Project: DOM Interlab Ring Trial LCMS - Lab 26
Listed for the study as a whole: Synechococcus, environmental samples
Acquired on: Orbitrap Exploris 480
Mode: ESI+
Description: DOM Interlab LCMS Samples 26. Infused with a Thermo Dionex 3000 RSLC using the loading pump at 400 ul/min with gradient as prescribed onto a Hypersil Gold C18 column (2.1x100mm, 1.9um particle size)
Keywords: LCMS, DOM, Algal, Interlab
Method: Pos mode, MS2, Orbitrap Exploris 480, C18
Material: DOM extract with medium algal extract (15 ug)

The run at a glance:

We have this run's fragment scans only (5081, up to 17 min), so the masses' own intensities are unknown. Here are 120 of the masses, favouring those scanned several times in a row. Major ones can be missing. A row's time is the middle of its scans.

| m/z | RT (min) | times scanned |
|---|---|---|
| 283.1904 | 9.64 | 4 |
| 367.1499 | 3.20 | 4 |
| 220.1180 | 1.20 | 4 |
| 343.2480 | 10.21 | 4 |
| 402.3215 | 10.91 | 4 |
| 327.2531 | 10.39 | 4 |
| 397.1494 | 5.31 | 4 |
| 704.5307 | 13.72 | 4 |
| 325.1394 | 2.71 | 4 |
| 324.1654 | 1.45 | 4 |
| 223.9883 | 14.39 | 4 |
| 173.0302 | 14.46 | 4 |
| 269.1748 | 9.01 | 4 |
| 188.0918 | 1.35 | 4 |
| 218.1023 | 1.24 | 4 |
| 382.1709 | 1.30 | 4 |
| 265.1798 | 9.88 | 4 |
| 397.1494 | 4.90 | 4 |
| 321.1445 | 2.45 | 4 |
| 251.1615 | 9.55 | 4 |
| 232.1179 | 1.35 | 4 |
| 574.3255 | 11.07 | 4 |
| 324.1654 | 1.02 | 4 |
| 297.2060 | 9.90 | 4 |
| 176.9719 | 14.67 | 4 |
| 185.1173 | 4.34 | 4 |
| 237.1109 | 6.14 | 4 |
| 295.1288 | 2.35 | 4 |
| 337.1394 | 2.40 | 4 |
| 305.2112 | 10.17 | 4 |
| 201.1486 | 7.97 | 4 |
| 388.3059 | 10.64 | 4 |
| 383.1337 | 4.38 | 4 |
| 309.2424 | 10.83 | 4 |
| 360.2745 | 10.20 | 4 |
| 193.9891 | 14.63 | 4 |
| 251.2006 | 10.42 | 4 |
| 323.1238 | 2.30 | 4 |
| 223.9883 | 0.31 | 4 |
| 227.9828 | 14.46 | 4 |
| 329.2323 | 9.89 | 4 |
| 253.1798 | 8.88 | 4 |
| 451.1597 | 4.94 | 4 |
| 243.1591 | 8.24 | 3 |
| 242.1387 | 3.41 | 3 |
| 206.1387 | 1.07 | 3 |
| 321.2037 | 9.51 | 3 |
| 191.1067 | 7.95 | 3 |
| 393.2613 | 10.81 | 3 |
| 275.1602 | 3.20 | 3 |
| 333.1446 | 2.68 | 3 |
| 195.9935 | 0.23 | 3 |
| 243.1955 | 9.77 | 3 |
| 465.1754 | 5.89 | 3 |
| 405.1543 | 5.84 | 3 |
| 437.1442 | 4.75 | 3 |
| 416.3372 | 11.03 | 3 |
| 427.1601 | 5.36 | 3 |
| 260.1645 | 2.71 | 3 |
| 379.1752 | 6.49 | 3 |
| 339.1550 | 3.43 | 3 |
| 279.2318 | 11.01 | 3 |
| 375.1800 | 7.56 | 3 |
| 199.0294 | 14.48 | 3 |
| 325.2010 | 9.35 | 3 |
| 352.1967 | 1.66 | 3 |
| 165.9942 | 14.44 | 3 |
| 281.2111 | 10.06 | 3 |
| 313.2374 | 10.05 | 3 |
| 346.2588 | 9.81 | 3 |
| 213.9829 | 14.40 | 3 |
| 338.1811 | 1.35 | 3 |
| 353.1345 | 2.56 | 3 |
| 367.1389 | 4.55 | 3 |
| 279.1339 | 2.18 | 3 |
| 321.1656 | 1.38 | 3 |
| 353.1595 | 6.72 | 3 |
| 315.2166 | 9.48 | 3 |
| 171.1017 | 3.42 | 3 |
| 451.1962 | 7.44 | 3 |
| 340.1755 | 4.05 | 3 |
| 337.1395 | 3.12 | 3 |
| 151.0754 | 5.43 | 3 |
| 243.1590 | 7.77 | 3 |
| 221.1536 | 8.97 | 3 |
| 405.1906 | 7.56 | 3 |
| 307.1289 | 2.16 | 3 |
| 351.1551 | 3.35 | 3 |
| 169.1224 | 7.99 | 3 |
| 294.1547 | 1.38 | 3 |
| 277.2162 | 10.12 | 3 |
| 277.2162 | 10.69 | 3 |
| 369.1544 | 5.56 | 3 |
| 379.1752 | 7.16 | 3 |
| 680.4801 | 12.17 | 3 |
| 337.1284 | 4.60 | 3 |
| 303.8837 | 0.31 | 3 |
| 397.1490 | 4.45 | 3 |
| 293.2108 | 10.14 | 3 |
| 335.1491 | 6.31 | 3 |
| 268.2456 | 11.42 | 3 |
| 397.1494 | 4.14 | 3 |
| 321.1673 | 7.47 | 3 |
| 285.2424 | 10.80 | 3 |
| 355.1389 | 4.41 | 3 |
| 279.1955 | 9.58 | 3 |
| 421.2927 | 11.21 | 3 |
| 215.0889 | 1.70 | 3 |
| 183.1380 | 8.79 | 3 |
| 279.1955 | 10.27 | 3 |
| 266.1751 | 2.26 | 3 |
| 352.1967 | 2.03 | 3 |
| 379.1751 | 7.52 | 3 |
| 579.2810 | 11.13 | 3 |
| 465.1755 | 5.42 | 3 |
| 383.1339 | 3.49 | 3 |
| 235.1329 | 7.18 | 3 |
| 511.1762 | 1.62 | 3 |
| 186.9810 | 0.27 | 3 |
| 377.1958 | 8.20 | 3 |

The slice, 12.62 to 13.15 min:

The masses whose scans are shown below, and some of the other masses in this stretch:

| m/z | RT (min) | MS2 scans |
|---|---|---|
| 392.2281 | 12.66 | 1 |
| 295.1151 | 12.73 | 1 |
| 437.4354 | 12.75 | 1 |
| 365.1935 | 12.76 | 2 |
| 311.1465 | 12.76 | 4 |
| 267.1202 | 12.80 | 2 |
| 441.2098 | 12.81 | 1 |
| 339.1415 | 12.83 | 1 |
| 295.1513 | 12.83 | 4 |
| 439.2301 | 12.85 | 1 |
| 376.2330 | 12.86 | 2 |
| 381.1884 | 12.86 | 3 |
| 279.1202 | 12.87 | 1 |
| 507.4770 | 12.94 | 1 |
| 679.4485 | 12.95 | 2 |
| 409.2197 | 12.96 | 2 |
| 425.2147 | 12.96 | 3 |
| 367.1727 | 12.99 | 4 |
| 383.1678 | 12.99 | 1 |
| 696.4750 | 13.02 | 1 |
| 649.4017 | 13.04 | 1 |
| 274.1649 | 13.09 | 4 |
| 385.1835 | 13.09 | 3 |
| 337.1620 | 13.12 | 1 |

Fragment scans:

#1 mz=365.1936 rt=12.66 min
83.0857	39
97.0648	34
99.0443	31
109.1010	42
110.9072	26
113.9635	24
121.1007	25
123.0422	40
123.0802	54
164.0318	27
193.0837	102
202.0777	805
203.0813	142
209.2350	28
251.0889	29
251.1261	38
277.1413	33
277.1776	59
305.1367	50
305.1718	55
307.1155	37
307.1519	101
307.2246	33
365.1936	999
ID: Ion formula probably C18H30NaO6+. Possibly formed in the source.

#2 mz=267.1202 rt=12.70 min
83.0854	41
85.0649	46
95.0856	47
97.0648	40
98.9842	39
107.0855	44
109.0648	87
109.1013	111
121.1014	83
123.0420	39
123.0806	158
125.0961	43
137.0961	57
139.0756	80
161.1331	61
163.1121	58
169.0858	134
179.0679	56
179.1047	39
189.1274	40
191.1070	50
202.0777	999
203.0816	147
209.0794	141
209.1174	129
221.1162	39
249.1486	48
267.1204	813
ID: Ion formula probably C12H20NaO5+.

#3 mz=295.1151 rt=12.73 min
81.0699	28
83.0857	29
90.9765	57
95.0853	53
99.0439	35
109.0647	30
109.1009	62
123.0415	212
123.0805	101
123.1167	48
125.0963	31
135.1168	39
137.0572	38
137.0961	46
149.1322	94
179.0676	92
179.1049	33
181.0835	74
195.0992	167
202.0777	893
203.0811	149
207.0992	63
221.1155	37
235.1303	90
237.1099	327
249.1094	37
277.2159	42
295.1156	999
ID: Ion formula probably C13H20NaO6+. The call may need more than this one scan.
Annotated peaks: 95.0853: C7H11+ | 109.1009: C8H13+ (loss of C5H7NaO6) | 123.0415: C5H8NaO2+ (loss of C8H12O4) | 123.0805: C8H11O+ (loss of C5H9NaO5) | 123.1167: C9H15+ (loss of C4H5NaO6) | 135.1168: C10H15+ (loss of C3H5NaO6) | 137.0572: C6H10NaO2+ (loss of C7H10O4) | 137.0961: C9H13O+ (loss of C4H7NaO5) | 149.1322: C11H17+ (loss of C2H3NaO6) | 179.0676: C8H12NaO3+ (loss of C5H8O3) | 181.0835: C8H14NaO3+ (loss of C5H6O3) | 195.0992: C9H16NaO3+ (loss of C4H4O3) | 207.0992: C10H16NaO3+ (loss of C3H4O3) | 221.1155: C11H18NaO3+ (loss of C2H2O3) | 237.1099: C11H18NaO4+ (loss of C2H2O2) | 249.1094: C12H18NaO4+ (loss of CH2O2) | 295.1156: C13H20NaO6+ precursor

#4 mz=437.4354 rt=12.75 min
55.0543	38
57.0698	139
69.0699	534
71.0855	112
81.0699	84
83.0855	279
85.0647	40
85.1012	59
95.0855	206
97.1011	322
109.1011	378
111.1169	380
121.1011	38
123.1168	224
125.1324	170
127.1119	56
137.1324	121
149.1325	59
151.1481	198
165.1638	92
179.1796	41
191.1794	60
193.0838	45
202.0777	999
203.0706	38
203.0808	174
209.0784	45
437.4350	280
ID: Fragments with one fitting formula: 165.1638 C12H21+, 151.1481 C11H19+, 149.1325 C11H17+, 137.1324 C10H17+, 127.1119 C8H15O+, 125.1324 C9H17+, 123.1168 C9H15+, 111.1169 C8H15+, 109.1011 C8H13+, 97.1011 C7H13+, 95.0855 C7H11+, 85.1012 C6H13+, 83.0855 C6H11+, 81.0699 C6H9+, 71.0855 C5H11+, 69.0699 C5H9+, 57.0698 C4H9+. No formula scored well. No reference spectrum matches.

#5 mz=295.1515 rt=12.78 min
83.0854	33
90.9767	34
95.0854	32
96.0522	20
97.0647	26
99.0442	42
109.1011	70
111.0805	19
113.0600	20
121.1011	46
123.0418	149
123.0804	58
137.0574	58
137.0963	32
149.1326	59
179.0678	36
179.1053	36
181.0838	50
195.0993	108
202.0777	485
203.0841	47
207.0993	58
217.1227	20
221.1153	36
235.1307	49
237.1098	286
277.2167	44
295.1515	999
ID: Reads as magnesium adduct ion (MgC16H24O2Na+).

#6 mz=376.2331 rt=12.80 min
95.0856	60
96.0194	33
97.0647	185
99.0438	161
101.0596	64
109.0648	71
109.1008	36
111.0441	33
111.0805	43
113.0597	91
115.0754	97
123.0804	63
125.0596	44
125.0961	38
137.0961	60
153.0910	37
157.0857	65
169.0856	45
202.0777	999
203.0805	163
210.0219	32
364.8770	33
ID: Ion formula probably C18H34NO7+. This ion alone may not settle the call.

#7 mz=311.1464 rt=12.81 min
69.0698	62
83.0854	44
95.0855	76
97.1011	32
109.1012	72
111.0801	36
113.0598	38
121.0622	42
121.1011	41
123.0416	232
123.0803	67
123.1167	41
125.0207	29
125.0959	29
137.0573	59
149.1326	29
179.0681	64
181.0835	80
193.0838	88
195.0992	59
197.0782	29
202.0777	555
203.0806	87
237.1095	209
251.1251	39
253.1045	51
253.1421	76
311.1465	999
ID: Ion formula probably C14H24NaO6+.
Annotated peaks: 69.0698: C5H9+ | 83.0854: C6H11+ | 95.0855: C7H11+ | 97.1011: C7H13+ | 109.1012: C8H13+ | 111.0801: C7H11O+ | 113.0598: C6H9O2+ (loss of C8H15NaO4) | 121.0622: C6H10NaO+ (loss of C8H14O5) | 121.1011: C9H13+ (loss of C5H11NaO6) | 123.0416: C5H8NaO2+ (loss of C9H16O4) | 123.0803: C8H11O+ (loss of C6H13NaO5) | 123.1167: C9H15+ (loss of C5H9NaO6) | 125.0207: C4H6NaO3+ (loss of C10H18O3) | 125.0959: C8H13O+ (loss of C6H11NaO5) | 137.0573: C6H10NaO2+ (loss of C8H14O4) | 149.1326: C11H17+ (loss of C3H7NaO6) | 179.0681: C8H12NaO3+ (loss of C6H12O3) | 181.0835: C8H14NaO3+ (loss of C6H10O3) | 193.0838: C9H14NaO3+ (loss of C5H10O3) | 195.0992: C9H16NaO3+ (loss of C5H8O3) | 197.0782: C8H14NaO4+ (loss of C6H10O2) | 237.1095: C11H18NaO4+ (loss of C3H6O2) | 251.1251: C12H20NaO4+ (loss of C2H4O2) | 253.1045: C11H18NaO5+ (loss of C3H6O) | 311.1465: C14H24NaO6+ precursor

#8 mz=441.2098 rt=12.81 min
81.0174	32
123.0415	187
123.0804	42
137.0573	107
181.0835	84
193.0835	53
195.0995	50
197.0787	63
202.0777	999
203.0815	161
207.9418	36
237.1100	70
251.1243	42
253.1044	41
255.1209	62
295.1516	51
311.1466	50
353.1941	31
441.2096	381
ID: Ion formula probably C20H34NaO9+. This ion alone may not settle the call.
Annotated peaks: 123.0415: C5H8NaO2+ | 123.0804: C8H11O+ | 137.0573: C6H10NaO2+ | 181.0835: C8H14NaO3+ | 193.0835: C9H14NaO3+ | 195.0995: C9H16NaO3+ | 197.0787: C8H14NaO4+ | 237.1100: C11H18NaO4+ | 253.1044: C11H18NaO5+ (loss of C9H16O4) | 255.1209: C11H20NaO5+ (loss of C9H14O4) | 295.1516: C14H24NaO5+ (loss of C6H10O4) | 311.1466: C14H24NaO6+ (loss of C6H10O3) | 441.2096: C20H34NaO9+ precursor

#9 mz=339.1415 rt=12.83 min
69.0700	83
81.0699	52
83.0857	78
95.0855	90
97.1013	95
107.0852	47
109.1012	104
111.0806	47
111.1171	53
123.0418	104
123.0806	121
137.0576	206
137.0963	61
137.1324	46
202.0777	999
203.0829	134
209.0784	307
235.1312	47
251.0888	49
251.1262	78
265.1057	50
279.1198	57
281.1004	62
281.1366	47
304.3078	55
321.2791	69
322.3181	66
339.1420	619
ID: Ion C15H24NaO7+, likely [M+Na]+ of C15H24O7; structure open.

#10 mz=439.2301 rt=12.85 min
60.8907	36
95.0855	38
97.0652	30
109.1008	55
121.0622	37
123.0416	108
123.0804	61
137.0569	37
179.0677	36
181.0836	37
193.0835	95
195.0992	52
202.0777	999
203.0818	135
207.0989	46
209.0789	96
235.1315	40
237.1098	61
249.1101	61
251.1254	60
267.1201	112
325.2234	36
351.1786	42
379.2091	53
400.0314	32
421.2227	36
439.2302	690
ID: Ion formula probably C21H36NaO8+.
Annotated peaks: 109.1008: C8H13+ | 123.0416: C5H8NaO2+ | 123.0804: C8H11O+ | 193.0835: C9H14NaO3+ | 195.0992: C9H16NaO3+ | 207.0989: C10H16NaO3+ | 209.0789: C9H14NaO4+ | 237.1098: C11H18NaO4+ | 249.1101: C12H18NaO4+ (loss of C9H18O4) | 251.1254: C12H20NaO4+ (loss of C9H16O4) | 267.1201: C12H20NaO5+ (loss of C9H16O3) | 351.1786: C17H28NaO6+ (loss of C4H8O2) | 379.2091: C19H32NaO6+ (loss of C2H4O2) | 439.2302: C21H36NaO8+ precursor

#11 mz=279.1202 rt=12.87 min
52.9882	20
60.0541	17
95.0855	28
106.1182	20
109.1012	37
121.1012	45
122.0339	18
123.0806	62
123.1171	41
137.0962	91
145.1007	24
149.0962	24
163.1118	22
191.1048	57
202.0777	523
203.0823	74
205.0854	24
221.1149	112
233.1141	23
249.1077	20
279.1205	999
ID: Ion formula C13H20NaO5+; adduct and structure open. This ion alone may not settle the call.

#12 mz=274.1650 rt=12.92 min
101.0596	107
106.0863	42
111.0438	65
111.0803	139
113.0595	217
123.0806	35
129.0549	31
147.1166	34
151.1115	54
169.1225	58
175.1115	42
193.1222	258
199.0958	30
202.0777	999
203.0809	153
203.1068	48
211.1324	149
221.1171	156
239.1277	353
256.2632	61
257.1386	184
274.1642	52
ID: Ion C13H24NO5+, likely [M+NH4]+ of C13H20O5; structure open.
Annotated peaks: 101.0596: C5H9O2+ (loss of C8H15NO3) | 111.0438: C6H7O2+ (loss of C7H17NO3) | 111.0803: C7H11O+ (loss of C6H13NO4) | 113.0595: C6H9O2+ (loss of C7H15NO3) | 151.1115: C10H15O+ (loss of C3H9NO4) | 169.1225: C10H17O2+ (loss of C3H7NO3) | 175.1115: C12H15O+ | 193.1222: C12H17O2+ | 203.1068: C13H15O2+ | 211.1324: C12H19O3+ (loss of CH5NO2) | 221.1171: C13H17O3+ (loss of 2 H2O + NH3) | 239.1277: C13H19O4+ (loss of H2O + NH3) | 257.1386: C13H21O5+ (loss of NH3) | 274.1642: C13H24NO5+ precursor

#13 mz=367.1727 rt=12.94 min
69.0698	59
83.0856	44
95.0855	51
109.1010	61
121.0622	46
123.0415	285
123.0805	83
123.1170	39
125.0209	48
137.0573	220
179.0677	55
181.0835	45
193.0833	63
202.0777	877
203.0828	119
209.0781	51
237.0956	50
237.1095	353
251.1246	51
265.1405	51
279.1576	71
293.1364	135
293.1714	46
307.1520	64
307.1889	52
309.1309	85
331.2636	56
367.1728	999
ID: Ion C17H28NaO7+, likely [M+Na]+ of C17H28O7; structure open.

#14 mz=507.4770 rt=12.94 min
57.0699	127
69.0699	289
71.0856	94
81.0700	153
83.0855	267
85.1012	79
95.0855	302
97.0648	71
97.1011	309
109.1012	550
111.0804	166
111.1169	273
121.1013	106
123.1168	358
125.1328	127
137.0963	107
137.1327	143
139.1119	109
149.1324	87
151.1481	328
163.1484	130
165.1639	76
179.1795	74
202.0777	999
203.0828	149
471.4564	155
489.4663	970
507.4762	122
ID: Ion formula probably C33H63O3+. This ion alone may not settle the call.
Annotated peaks: 57.0699: C4H9+ | 69.0699: C5H9+ | 71.0856: C5H11+ | 81.0700: C6H9+ | 83.0855: C6H11+ | 85.1012: C6H13+ | 95.0855: C7H11+ | 97.0648: C6H9O+ | 97.1011: C7H13+ | 109.1012: C8H13+ | 111.0804: C7H11O+ | 111.1169: C8H15+ | 121.1013: C9H13+ | 123.1168: C9H15+ | 125.1328: C9H17+ | 137.0963: C9H13O+ | 137.1327: C10H17+ | 139.1119: C9H15O+ | 149.1324: C11H17+ | 151.1481: C11H19+ | 163.1484: C12H19+ | 165.1639: C12H21+ | 179.1795: C13H23+ | 471.4564: C33H59O+ (loss of 2 H2O) | 489.4663: C33H61O2+ (loss of H2O) | 507.4762: C33H63O3+ precursor

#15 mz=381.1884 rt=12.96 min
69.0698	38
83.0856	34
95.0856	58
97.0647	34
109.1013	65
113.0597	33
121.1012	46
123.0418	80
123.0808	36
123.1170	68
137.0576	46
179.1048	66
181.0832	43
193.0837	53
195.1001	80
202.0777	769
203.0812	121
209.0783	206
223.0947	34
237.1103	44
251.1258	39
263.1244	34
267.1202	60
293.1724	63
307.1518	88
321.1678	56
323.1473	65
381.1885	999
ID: Ion C18H30NaO7+, likely [M+Na]+ of C18H30O7; structure open.

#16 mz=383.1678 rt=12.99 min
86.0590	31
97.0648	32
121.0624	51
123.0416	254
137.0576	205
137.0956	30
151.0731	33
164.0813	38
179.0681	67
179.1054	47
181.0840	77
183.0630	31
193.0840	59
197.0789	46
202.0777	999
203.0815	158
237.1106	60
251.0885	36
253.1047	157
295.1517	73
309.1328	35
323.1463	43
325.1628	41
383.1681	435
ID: Candidate ion formulas, none certain: C17H28NaO8+, score 0.31. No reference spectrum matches.

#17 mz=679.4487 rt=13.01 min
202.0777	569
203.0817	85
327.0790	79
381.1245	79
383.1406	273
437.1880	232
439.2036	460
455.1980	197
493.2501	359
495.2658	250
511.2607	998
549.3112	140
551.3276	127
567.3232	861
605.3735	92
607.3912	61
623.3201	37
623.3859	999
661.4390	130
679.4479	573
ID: Ion C42H64O5P+, likely [M+H]+ of C42H63O5P; structure open.
Possible structures for C42H63O5P [M+H]+ (probability): CC(C)(C)c1ccc(OP(=O)(Oc2ccc(C(C)(C)C)cc2C(C)(C)C)Oc2ccc(C(C)(C)CO)cc2C(C)(C)C)c(C(C)(C)C)c1 (in silico) (15%) | CC(C)(C)c1ccc(OP(=O)(Oc2ccc(C(C)(C)C)cc2C(C)(C)C)Oc2ccc(C(C)(C)C)cc2C(C)(C)CO)c(C(C)(C)C)c1 (in silico) (3%) | none of these (82%)
Annotated peaks: 327.0790: C18H16O4P+ | 381.1245: C22H22O4P+ | 383.1406: C22H24O4P+ | 437.1880: C26H30O4P+ | 439.2036: C26H32O4P+ | 455.1980: C26H32O5P+ | 493.2501: C30H38O4P+ (loss of C12H26O) | 495.2658: C30H40O4P+ (loss of C12H24O) | 511.2607: C30H40O5P+ (loss of C12H24) | 549.3112: C34H46O4P+ (loss of C8H18O) | 551.3276: C34H48O4P+ (loss of C8H16O) | 567.3232: C34H48O5P+ (loss of C8H16) | 607.3912: C38H56O4P+ (loss of C4H8O) | 623.3859: C38H56O5P+ (loss of C4H8) | 661.4390: C42H62O4P+ (loss of H2O) | 679.4479: C42H64O5P+ precursor

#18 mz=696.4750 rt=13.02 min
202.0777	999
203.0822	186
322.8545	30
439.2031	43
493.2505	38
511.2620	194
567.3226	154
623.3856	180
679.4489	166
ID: Elutes with scan 17, and together they fit one molecule, C42H63O5P, as [M+H]+ there and [M+NH4]+ here. That would make the ion C42H67NO5P+.
Annotated peaks: 439.2031: C26H32O4P+ | 511.2620: C30H40O5P+ (loss of C12H27N) | 567.3226: C34H48O5P+ (loss of C8H19N) | 623.3856: C38H56O5P+ (loss of C4H11N) | 679.4489: C42H64O5P+ (loss of NH3)

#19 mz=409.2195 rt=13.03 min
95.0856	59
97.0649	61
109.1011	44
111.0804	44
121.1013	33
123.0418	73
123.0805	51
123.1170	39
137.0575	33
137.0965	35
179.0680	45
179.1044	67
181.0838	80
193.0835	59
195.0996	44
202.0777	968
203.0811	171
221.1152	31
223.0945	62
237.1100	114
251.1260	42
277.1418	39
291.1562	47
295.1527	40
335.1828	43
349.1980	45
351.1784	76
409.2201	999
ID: Ion C20H34NaO7+, likely [M+Na]+ of C20H34O7; structure open.

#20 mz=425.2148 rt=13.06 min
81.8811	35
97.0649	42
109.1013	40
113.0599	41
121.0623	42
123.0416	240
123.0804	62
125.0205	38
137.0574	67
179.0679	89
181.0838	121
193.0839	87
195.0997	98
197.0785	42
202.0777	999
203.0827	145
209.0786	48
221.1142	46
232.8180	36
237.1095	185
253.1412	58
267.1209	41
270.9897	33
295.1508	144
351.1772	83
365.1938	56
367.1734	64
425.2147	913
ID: Ion C20H34NaO8+, likely [M+Na]+ of C20H34O8; structure open. This scan alone may not settle the call.
Annotated peaks: 97.0649: C6H9O+ | 109.1013: C8H13+ | 113.0599: C6H9O2+ | 121.0623: C6H10NaO+ | 123.0416: C5H8NaO2+ | 123.0804: C8H11O+ | 137.0574: C6H10NaO2+ | 179.0679: C8H12NaO3+ | 181.0838: C8H14NaO3+ | 193.0839: C9H14NaO3+ | 195.0997: C9H16NaO3+ | 197.0785: C8H14NaO4+ | 209.0786: C9H14NaO4+ | 221.1142: C11H18NaO3+ | 237.1095: C11H18NaO4+ (loss of C9H16O4) | 253.1412: C12H22NaO4+ (loss of C8H12O4) | 267.1209: C12H20NaO5+ (loss of C8H14O3) | 295.1508: C14H24NaO5+ (loss of C6H10O3) | 351.1772: C17H28NaO6+ (loss of C3H6O2) | 365.1938: C18H30NaO6+ (loss of C2H4O2) | 367.1734: C17H28NaO7+ (loss of C3H6O) | 425.2147: C20H34NaO8+ precursor

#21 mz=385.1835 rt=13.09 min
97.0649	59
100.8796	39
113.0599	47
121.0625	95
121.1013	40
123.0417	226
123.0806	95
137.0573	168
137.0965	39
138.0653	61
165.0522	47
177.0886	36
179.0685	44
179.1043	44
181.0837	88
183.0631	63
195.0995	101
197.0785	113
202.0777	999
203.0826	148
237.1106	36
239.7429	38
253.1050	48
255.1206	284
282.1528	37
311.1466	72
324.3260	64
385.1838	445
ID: Ion formula probably C17H30NaO8+.

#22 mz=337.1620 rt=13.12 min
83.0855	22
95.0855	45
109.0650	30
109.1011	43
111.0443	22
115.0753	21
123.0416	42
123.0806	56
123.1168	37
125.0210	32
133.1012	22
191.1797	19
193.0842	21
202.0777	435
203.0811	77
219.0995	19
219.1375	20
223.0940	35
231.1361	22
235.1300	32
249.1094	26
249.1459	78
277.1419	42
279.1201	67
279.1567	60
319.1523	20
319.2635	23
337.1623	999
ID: Ion formula probably C16H26NaO6+.

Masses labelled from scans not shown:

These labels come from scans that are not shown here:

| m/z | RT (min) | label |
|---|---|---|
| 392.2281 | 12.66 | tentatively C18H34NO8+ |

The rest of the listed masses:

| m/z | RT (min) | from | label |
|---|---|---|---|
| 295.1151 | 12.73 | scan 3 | tentatively C13H20NaO6+ |
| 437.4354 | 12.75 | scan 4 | not assigned |
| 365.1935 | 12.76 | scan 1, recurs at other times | tentatively C18H30NaO6+ (perhaps background, or a peak's tail) |
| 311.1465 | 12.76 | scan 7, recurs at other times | tentatively C14H24NaO6+ (perhaps background, or a peak's tail) |
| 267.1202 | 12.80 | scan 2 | tentatively C12H20NaO5+ |
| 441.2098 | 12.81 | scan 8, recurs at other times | tentatively C20H34NaO9+ (perhaps background, or a peak's tail) |
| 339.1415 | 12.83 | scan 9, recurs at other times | probably C15H24O7 [M+Na]+ (perhaps background, or a peak's tail) |
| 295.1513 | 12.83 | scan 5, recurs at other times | probably a magnesium adduct ion (perhaps background, or a peak's tail) |
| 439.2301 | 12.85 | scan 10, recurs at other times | tentatively C21H36NaO8+ (perhaps background, or a peak's tail) |
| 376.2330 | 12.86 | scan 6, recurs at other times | tentatively C18H34NO7+ (perhaps background, or a peak's tail) |
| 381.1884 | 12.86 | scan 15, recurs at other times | probably C18H30O7 [M+Na]+ (perhaps background, or a peak's tail) |
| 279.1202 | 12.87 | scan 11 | probably C13H20NaO5+ |
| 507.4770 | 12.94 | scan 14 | tentatively C33H63O3+ |
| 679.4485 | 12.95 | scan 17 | probably C42H63O5P [M+H]+ |
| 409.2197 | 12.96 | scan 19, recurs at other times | probably C20H34O7 [M+Na]+ (perhaps background, or a peak's tail) |
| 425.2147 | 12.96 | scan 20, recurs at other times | probably C20H34O8 [M+Na]+ (perhaps background, or a peak's tail) |
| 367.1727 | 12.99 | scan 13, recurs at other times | probably C17H28O7 [M+Na]+ (perhaps background, or a peak's tail) |
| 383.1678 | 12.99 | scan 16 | not assigned |
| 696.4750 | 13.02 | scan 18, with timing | probably [M+NH4]+ of the molecule that gives 679.4485 (C42H63O5P) |
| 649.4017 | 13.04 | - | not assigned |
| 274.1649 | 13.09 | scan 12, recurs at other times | probably C13H20O5 [M+NH4]+ (perhaps background, or a peak's tail) |
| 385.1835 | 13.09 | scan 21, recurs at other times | tentatively C17H30NaO8+ (perhaps background, or a peak's tail) |
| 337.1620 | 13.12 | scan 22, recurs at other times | tentatively C16H26NaO6+ (perhaps background, or a peak's tail) |

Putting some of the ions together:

- At 12.95 min, 2 masses probably come from one molecule, C42H63O5P: 679.4485 [M+H]+ and 696.4750 [M+NH4]+.